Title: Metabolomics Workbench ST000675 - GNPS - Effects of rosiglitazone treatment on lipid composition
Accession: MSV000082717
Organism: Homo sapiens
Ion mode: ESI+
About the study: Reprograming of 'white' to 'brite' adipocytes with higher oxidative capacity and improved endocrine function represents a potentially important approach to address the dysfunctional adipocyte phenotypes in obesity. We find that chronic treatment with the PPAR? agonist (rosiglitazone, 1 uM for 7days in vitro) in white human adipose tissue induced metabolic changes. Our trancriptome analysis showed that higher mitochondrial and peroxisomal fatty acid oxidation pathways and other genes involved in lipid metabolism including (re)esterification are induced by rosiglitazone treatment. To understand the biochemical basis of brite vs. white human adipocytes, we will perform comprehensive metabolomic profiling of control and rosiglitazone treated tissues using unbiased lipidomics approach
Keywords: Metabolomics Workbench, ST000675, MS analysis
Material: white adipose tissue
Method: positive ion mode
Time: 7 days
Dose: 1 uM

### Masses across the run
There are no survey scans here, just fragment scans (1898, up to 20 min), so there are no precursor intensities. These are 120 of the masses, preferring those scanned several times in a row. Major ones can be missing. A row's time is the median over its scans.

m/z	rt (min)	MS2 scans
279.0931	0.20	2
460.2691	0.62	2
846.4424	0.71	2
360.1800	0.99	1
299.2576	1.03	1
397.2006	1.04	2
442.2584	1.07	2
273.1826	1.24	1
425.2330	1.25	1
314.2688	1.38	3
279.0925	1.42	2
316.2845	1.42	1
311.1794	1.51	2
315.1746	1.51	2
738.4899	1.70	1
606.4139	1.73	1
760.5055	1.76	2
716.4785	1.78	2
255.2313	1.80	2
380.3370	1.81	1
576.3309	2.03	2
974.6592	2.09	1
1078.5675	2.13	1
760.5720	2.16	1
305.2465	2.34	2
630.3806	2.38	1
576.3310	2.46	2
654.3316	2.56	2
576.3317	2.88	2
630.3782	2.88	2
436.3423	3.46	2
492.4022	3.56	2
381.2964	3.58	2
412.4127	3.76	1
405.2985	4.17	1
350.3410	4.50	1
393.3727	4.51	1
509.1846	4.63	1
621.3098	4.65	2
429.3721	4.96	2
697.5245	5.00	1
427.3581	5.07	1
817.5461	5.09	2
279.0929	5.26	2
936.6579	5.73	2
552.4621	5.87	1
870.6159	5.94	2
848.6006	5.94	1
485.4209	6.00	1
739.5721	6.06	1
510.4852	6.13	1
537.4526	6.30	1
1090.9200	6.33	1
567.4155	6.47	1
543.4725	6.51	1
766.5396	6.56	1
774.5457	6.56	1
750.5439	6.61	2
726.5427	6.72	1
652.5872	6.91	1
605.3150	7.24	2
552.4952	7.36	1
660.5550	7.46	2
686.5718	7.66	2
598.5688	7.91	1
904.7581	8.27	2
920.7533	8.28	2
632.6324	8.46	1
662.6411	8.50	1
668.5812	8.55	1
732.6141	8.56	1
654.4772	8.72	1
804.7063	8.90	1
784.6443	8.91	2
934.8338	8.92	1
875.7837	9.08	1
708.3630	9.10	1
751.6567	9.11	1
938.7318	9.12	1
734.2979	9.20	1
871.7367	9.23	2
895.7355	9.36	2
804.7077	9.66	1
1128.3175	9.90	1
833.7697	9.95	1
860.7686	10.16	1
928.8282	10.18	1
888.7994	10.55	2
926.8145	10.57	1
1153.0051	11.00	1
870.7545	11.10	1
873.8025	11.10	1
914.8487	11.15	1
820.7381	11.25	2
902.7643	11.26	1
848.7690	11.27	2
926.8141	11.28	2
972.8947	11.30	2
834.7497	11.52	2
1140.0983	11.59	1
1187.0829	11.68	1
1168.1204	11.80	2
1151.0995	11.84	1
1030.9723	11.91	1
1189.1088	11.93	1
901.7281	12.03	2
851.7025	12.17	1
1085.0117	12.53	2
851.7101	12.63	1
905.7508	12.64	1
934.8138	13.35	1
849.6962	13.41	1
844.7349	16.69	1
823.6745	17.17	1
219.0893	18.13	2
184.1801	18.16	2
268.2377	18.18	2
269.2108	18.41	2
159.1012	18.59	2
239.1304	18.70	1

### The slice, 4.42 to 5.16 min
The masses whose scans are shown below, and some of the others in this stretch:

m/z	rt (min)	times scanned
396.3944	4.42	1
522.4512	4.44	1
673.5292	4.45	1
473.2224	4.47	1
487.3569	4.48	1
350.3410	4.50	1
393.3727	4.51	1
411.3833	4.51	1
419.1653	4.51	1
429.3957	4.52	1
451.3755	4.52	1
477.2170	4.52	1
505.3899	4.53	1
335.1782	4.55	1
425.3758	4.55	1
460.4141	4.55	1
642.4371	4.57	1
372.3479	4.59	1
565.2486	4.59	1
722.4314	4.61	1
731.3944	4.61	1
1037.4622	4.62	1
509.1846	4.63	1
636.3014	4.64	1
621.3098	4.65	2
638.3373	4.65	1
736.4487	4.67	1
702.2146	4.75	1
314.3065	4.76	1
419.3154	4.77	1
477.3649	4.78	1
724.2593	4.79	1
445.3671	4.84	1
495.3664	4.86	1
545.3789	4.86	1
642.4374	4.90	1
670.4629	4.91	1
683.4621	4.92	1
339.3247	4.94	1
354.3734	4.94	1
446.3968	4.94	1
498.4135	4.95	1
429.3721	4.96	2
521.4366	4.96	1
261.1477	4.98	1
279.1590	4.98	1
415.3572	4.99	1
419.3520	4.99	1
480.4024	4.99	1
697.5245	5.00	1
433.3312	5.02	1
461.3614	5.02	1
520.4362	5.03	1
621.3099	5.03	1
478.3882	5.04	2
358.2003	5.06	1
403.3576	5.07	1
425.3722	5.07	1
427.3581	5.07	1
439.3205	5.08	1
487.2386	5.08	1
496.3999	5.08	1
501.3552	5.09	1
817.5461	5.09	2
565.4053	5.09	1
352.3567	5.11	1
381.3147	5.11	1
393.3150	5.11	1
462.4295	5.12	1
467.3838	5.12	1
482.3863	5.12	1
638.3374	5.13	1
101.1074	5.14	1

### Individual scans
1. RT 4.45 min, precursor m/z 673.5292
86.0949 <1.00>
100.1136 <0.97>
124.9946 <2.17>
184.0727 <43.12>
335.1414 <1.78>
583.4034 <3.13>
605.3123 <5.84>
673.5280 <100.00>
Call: Level 3: SM 32:2;O2 | C37H73N2O6P | [M+H]+.
Peaks:
- 184.0727 C5H15NO4P+
- 673.5280 C37H74N2O6P+ (precursor)

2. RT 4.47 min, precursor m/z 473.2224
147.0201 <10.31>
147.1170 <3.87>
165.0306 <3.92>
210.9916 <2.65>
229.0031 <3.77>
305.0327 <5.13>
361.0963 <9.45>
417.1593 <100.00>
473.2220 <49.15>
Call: Losses from the precursor: C4H8 to 417.1593. Formula candidates: C23H39O6P2+, score 0.08. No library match.

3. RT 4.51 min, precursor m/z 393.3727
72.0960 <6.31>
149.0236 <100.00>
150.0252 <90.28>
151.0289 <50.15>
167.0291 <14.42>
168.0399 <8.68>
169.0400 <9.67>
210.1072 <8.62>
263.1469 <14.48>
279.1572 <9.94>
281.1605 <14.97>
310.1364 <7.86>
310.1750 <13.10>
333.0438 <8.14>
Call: Tentative composition C26H49O2+. This ion alone may not settle the call. Much of the strong signal is not assigned to this ion.

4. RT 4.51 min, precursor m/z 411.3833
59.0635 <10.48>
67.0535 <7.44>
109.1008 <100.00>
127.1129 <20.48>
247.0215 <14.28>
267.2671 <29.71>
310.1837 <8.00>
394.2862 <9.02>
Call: Formula candidates: C26H51O3+, score 0.75. Top candidate: [M+H]+ of C26H50O3. If C26H51O3+: assigned ions: 267.2671 C18H35O+, 109.1008 C8H13+, 67.0535 C5H7+. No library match.

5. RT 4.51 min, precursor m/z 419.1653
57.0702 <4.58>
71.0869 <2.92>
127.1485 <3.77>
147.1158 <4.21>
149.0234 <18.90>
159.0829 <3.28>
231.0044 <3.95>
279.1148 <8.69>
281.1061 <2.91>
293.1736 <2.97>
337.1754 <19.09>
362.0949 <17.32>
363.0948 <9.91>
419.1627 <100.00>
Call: Fragments with one fitting formula: 127.1485 C9H19+, 57.0702 C4H9+. No confident formula. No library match.

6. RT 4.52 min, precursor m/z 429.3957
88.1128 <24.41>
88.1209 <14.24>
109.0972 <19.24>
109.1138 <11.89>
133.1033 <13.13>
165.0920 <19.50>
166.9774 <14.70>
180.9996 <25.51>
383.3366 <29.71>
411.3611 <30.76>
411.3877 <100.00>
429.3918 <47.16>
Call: Tentative composition C26H53O4+. A better scan would help confirm this.

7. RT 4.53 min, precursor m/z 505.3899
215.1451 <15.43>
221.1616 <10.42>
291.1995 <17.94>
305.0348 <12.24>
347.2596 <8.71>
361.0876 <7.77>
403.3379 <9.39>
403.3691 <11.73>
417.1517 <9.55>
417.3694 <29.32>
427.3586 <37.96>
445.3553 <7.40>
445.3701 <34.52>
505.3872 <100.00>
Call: Losses from the precursor: C2H4O2 to 445.3701. No confident formula. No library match.

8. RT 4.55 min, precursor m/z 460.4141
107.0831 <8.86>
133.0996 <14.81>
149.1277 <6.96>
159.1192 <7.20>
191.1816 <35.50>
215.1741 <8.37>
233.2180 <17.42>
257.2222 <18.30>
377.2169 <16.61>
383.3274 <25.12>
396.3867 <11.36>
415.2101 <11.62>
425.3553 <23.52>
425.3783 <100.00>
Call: Ion formula C30H54NO2+; adduct and structure open.

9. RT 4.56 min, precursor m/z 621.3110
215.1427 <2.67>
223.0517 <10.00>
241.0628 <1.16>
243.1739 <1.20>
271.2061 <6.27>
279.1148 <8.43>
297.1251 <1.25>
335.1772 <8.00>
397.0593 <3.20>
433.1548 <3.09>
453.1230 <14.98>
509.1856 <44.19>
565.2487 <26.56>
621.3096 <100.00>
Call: C33H51O7P2+; most likely C33H50O7P2 as [M+H]+. No structure assigned. (p = 0.95). Class: Benzene and substituted derivatives.
Peaks:
- 215.1427 C15H19O+
- 223.0517 C11H12O3P+
- 271.2061 C19H27O+
- 279.1148 C15H20O3P+
- 397.0593 C17H19O7P2+
- 433.1548 C19H31O7P2+
- 453.1230 C21H27O7P2+
- 509.1856 C25H35O7P2+
- 565.2487 C29H43O7P2+
- 621.3096 C33H51O7P2+ (precursor)

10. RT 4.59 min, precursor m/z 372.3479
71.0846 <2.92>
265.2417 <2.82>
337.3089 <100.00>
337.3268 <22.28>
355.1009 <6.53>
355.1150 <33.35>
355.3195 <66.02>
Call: C22H46NO3+; most likely C22H42O3 as [M+NH4]+. No structure assigned. (p = 0.90).
Peaks:
- 337.3089 C22H41O2+
- 355.3195 C22H43O3+

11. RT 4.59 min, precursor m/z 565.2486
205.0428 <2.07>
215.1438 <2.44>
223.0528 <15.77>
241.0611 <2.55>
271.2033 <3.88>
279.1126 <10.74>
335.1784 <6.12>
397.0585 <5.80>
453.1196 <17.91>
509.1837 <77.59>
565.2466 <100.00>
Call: Tentative composition C29H43O7P2+. (p = 0.58).
Peaks:
- 223.0528 C11H12O3P+
- 279.1126 C8H25O6P2+
- 397.0585 C17H19O7P2+
- 509.1837 C25H35O7P2+
- 565.2466 C29H43O7P2+ (precursor)

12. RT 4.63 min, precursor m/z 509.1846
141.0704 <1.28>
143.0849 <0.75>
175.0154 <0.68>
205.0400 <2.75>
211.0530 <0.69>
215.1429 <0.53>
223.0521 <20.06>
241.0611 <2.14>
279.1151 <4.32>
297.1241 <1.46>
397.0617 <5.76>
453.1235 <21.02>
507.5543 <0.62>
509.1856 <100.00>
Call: Likely metal adduct ion. (p = 0.66)

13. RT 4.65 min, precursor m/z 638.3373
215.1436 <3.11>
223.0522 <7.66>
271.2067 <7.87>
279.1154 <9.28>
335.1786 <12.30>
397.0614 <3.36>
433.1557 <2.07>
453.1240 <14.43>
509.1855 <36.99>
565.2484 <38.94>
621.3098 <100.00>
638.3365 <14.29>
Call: Elutes with scan 9, and together they fit one molecule, C33H50O7P2, as [M+H]+ there and [M+NH4]+ here. That would make the ion C33H54NO7P2+.
Peaks:
- 223.0522 C11H12O3P+
- 271.2067 C19H27O+
- 453.1240 C21H27O7P2+
- 509.1855 C25H35O7P2+
- 565.2484 C29H43O7P2+
- 621.3098 C33H51O7P2+
- 638.3365 C33H54NO7P2+ (precursor)
Structure candidates for C33H50O7P2 [M+NH4]+, most likely first:
- 37% CC(C)(C)c1ccc(OP2OCC3(CO2)COP(=O)(Oc2ccc(C(C)(C)C)cc2C(C)(C)C)OC3)c(C(C)(C)C)c1
- 63% something else

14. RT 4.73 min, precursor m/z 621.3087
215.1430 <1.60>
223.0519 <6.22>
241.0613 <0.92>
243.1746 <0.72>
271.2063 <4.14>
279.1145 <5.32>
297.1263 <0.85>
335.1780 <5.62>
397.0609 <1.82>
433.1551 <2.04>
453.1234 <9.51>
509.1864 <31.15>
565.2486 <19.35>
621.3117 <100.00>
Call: C33H51O7P2+; most likely C33H50O7P2 as [M+H]+. No structure assigned. (p = 0.94). Class: Benzene and substituted derivatives.
Peaks:
- 215.1430 C15H19O+
- 223.0519 C11H12O3P+
- 271.2063 C19H27O+
- 279.1145 C15H20O3P+
- 397.0609 C17H19O7P2+
- 433.1551 C19H31O7P2+
- 453.1234 C21H27O7P2+
- 509.1864 C25H35O7P2+
- 565.2486 C29H43O7P2+
- 621.3117 C33H51O7P2+ (precursor)

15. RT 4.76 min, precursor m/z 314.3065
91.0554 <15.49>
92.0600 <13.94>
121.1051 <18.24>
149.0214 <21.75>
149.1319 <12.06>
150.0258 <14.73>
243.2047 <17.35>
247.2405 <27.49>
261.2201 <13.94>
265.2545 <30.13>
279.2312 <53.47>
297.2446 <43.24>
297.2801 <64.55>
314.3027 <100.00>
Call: Losses from the precursor: NH3 to 297.2801. No confident formula. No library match.

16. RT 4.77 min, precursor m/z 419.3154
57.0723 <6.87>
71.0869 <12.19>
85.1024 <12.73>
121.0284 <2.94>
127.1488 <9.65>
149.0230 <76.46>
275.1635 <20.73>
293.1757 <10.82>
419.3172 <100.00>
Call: [M+H]+ of C26H42O4; probably Diisononyl phthalate, CC(C)CCCCCCOC(=O)c1ccccc1C(=O)OCCCCCCC(C)C or a near isomer. (p = 0.76). Class: Benzene and substituted derivatives.
Peaks:
- 127.1488 C9H19+
- 149.0230 C8H5O3+
- 275.1635 C17H23O3+
- 293.1757 C17H25O4+
- 419.3172 C26H43O4+ (precursor)

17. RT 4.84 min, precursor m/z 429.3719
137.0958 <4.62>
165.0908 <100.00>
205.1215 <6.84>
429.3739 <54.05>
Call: C29H49O2+; most likely C29H48O2 as [M+H]+. No structure assigned. (p = 0.84).
Peaks:
- 137.0958 C9H13O+
- 165.0908 C10H13O2+
- 205.1215 C13H17O2+
- 429.3739 C29H49O2+ (precursor)
Structure candidates for C29H48O2 [M+H]+, most likely first:
- 19% Cc1c(C)c2c(c(C)c1O)CCC(C)(C=CCC(C)CCCC(C)CCCC(C)C)O2
- 5% Cc1c(C)c2c(c(C)c1O)CCC(C)(CCCC(C)CCCC(C)CCC1CC1C)O2
- 4% C=C(C)C(CCC(C)CCCC(C)C)CCC1(C)CCc2c(C)c(O)c(C)c(C)c2O1
- 3% CCCCCCCCCCCCCC=CCC1(C)CCc2c(C)c(O)c(C)c(C)c2O1
- 69% something else

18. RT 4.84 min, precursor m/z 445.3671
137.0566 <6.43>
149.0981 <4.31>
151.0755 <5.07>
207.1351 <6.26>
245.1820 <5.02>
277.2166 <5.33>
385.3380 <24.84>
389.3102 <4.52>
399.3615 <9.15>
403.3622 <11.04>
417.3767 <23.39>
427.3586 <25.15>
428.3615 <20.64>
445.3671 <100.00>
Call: Ion formula C29H49O3+; adduct and structure open.

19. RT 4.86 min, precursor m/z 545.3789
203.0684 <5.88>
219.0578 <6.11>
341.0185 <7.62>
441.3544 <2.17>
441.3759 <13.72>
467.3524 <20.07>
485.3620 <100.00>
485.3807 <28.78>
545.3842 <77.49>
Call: Tentative composition C31H54NaO6+. (p = 0.71).
Peaks:
- 203.0684 C10H12NaO3+
- 441.3759 C30H49O2+
- 545.3842 C31H54NaO6+ (precursor)

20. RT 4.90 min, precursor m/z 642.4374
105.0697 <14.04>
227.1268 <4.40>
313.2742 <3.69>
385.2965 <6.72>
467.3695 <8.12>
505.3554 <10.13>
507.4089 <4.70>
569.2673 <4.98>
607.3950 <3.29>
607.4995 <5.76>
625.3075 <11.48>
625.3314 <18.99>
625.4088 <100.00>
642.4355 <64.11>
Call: Tentative composition C38H60NO7+. (p = 0.51).
Peaks:
- 105.0697 C8H9+
- 227.1268 C12H19O4+
- 385.2965 C22H41O5+
- 467.3695 C35H47+
- 625.4088 C38H57O7+
- 642.4355 C38H60NO7+ (precursor)
Structure candidates for C38H56O7 [M+NH4]+, most likely first:
- 10% CCCCCCCCCCCCCCCC(=O)OCC(O)C1OC(c2ccc(C)cc2)OC2COC(c3ccc(C)cc3)OC21 (in silico)
- 90% something else

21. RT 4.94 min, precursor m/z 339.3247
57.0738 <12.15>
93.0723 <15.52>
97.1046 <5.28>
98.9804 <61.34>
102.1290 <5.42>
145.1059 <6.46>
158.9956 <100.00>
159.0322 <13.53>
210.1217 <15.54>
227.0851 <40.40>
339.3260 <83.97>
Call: Tentative composition C22H43O2+.

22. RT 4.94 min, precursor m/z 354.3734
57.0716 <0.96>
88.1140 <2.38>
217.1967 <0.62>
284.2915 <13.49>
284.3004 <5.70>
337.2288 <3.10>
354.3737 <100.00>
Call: Tentative composition C23H48NO+.

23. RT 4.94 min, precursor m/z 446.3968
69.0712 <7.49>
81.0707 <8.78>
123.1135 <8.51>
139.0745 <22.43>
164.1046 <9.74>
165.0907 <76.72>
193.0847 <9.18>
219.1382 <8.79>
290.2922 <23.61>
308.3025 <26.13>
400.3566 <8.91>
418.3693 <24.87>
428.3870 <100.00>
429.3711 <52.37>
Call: Elutes with scan 17, and together they fit one molecule, C29H48O2, as [M+H]+ there and [M+NH4]+ here. From this scan alone: Losses from the precursor: NH3 to 429.3711, H2O to 428.3870. Formula candidates: C29H52NO2+, score 0.93. If C29H52NO2+: assigned ions: 429.3711 C29H49O2+, 428.3870 C29H50NO+, 418.3693 C27H48NO2+, 400.3566 C27H46NO+, 219.1382 C14H19O2+, 165.0907 C10H13O2+, 139.0745 C8H11O2+, 81.0707 C6H9+. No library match.

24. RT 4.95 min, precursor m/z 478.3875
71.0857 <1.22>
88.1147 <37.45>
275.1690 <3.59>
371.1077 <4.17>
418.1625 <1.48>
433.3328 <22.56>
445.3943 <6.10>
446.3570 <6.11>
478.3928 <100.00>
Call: Tentative composition C29H52NO4+. A better scan would help confirm this.

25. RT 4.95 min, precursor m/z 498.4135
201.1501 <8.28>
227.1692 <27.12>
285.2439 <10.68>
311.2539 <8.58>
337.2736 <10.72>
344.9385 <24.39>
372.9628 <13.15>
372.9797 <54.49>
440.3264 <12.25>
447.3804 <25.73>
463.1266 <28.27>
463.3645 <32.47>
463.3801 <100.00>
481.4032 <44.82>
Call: Ion formula C29H56NO5+; adduct and structure open. A better scan would help confirm this.

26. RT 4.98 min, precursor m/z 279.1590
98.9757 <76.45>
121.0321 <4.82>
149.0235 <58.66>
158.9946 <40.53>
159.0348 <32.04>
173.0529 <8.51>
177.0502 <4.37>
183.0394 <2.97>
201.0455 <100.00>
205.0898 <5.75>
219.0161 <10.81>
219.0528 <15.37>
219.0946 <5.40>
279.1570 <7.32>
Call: Likely calcium adduct ion: CaC10H27N2O4+. (p = 0.73)

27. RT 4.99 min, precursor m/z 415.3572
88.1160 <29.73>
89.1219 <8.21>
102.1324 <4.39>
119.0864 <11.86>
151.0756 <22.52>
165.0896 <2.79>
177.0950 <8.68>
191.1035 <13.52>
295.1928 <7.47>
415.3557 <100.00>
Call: Tentative composition C28H47O2+. A better scan would help confirm this.

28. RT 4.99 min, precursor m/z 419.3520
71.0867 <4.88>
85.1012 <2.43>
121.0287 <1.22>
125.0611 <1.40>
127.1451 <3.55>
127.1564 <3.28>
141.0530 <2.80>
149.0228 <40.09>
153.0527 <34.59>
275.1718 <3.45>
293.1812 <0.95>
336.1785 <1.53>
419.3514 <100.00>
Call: Tentative composition C27H47O3+. The call may need more than this one scan.

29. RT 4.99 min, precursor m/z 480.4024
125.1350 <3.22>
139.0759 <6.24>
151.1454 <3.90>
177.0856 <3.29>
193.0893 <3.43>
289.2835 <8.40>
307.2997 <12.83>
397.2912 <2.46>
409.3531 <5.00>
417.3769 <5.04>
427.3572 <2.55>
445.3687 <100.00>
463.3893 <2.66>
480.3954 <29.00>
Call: Tentative composition C29H54NO4+. This ion alone may not settle the call. (p = 0.67).
Peaks:
- 139.0759 C8H11O2+
- 307.2997 C21H39O+
- 445.3687 C29H49O3+

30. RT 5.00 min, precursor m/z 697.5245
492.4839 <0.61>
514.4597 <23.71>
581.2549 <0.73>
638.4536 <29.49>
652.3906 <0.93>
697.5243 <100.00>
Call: Lipid SM 32:1;O2 (C37H75N2O6P, [M+Na]+); chains and positions are not fixed. (p = 0.96).
Peaks:
- 638.4536 C34H66NNaO6P+
- 697.5243 C37H75N2NaO6P+ (precursor)

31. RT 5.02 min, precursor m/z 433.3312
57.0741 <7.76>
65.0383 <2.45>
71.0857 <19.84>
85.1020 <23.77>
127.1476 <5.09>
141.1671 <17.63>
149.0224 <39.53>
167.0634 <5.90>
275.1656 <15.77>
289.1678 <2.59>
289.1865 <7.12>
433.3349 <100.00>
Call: C27H45O4+; most likely C27H44O4 as [M+H]+. No structure assigned. (p = 0.96). Class: Benzene and substituted derivatives.
Peaks:
- 65.0383 C5H5+
- 71.0857 C5H11+
- 85.1020 C6H13+
- 127.1476 C9H19+
- 149.0224 C8H5O3+
- 275.1656 C17H23O3+
- 433.3349 C27H45O4+ (precursor)

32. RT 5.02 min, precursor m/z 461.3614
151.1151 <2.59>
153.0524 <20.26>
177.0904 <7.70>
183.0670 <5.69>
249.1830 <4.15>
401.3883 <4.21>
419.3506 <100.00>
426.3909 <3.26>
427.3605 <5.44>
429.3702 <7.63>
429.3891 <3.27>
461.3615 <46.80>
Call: Tentative composition C29H49O4+. This ion alone may not settle the call. (p = 0.52).
Peaks:
- 177.0904 C11H13O2+
- 419.3506 C27H47O3+
- 461.3615 C29H49O4+ (precursor)

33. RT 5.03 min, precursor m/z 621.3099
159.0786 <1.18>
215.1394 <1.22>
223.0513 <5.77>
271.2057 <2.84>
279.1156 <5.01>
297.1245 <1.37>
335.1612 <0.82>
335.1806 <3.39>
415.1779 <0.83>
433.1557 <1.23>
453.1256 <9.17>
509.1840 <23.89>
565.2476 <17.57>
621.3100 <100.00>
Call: C33H51O7P2+; most likely C33H50O7P2 as [M+H]+. No structure assigned. (p = 0.93). Class: Benzene and substituted derivatives.
Peaks:
- 223.0513 C11H12O3P+
- 271.2057 C19H27O+
- 297.1245 C15H22O4P+
- 335.1806 C26H23+
- 433.1557 C19H31O7P2+
- 453.1256 C21H27O7P2+
- 509.1840 C25H35O7P2+
- 565.2476 C29H43O7P2+
- 621.3100 C33H51O7P2+ (precursor)

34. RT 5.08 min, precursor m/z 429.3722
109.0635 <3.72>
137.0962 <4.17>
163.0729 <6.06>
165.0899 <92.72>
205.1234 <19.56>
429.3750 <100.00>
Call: Ion formula C29H49O2+; adduct and structure open. A better scan would help confirm this.

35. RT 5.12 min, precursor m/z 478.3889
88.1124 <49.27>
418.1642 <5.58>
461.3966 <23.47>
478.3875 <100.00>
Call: Tentative composition C29H52NO4+. (p = 0.81). Class: Steroids and steroid derivatives.
Peaks:
- 88.1124 C5H14N+
- 478.3875 C29H52NO4+ (precursor)

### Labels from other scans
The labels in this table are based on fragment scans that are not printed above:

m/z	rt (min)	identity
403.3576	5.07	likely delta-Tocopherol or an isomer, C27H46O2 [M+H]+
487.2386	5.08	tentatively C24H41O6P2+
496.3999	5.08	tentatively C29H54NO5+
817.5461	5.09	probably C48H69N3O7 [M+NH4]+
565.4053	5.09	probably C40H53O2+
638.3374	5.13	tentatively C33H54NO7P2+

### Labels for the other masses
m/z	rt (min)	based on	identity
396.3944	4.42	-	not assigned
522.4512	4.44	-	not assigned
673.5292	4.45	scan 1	SM 32:2;O2, C37H73N2O6P [M+H]+
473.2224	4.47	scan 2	not assigned
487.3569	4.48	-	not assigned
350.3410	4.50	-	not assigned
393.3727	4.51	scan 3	tentatively C26H49O2+ (the spectrum may be mixed)
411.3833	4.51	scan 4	not assigned
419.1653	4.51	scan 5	not assigned
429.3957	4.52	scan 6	tentatively C26H53O4+
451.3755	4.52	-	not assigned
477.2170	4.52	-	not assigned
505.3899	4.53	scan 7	not assigned
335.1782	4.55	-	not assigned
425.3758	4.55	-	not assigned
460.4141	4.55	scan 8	probably C30H54NO2+
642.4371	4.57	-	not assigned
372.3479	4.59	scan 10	probably C22H42O3 [M+NH4]+
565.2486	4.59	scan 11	tentatively C29H43O7P2+
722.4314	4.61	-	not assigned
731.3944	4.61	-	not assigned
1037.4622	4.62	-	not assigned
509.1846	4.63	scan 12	probably a metal adduct ion
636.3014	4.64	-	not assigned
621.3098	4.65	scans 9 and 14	probably C33H50O7P2 [M+H]+
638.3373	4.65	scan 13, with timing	probably [M+NH4]+ of the molecule that gives 621.3098 (C33H50O7P2)
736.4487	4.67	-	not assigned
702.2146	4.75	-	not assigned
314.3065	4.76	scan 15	not assigned
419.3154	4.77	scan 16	likely Diisononyl phthalate or an isomer, C26H42O4 [M+H]+, usually a lab contaminant
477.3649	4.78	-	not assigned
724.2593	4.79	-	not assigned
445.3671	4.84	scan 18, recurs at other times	probably C29H49O3+ (perhaps background, or a peak's tail)
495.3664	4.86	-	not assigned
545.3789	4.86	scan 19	tentatively C31H54NaO6+
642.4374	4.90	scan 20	tentatively C38H60NO7+
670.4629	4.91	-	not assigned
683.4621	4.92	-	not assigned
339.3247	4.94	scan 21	tentatively C22H43O2+
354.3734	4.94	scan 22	tentatively C23H48NO+
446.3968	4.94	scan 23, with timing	probably [M+NH4]+ of the molecule that gives 429.3721 (C29H48O2)
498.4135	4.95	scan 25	probably C29H56NO5+
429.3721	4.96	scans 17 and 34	probably C29H48O2 [M+H]+
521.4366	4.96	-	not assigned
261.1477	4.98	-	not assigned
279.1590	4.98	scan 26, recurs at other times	probably a calcium adduct ion (perhaps background, or a peak's tail)
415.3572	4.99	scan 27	tentatively C28H47O2+
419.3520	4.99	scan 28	tentatively C27H47O3+
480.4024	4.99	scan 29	tentatively C29H54NO4+
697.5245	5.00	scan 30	SM 32:1;O2, C37H75N2O6P [M+Na]+
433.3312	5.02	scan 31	probably C27H44O4 [M+H]+
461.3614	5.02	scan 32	tentatively C29H49O4+
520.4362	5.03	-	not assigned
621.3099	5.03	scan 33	probably C33H50O7P2 [M+H]+
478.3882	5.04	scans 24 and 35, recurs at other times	tentatively C29H52NO4+ (perhaps background, or a peak's tail)
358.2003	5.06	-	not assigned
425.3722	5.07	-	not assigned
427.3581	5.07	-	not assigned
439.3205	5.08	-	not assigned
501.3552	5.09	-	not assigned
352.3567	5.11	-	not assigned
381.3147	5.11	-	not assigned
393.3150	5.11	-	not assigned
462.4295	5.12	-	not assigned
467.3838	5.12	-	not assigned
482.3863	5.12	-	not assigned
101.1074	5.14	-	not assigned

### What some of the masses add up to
- At 4.65 min, 2 masses probably come from one molecule, C33H50O7P2: 621.3098 [M+H]+ and 638.3373 [M+NH4]+.
- At 4.96 min, 2 masses probably come from one molecule, C29H48O2: 429.3721 [M+H]+ and 446.3968 [M+NH4]+.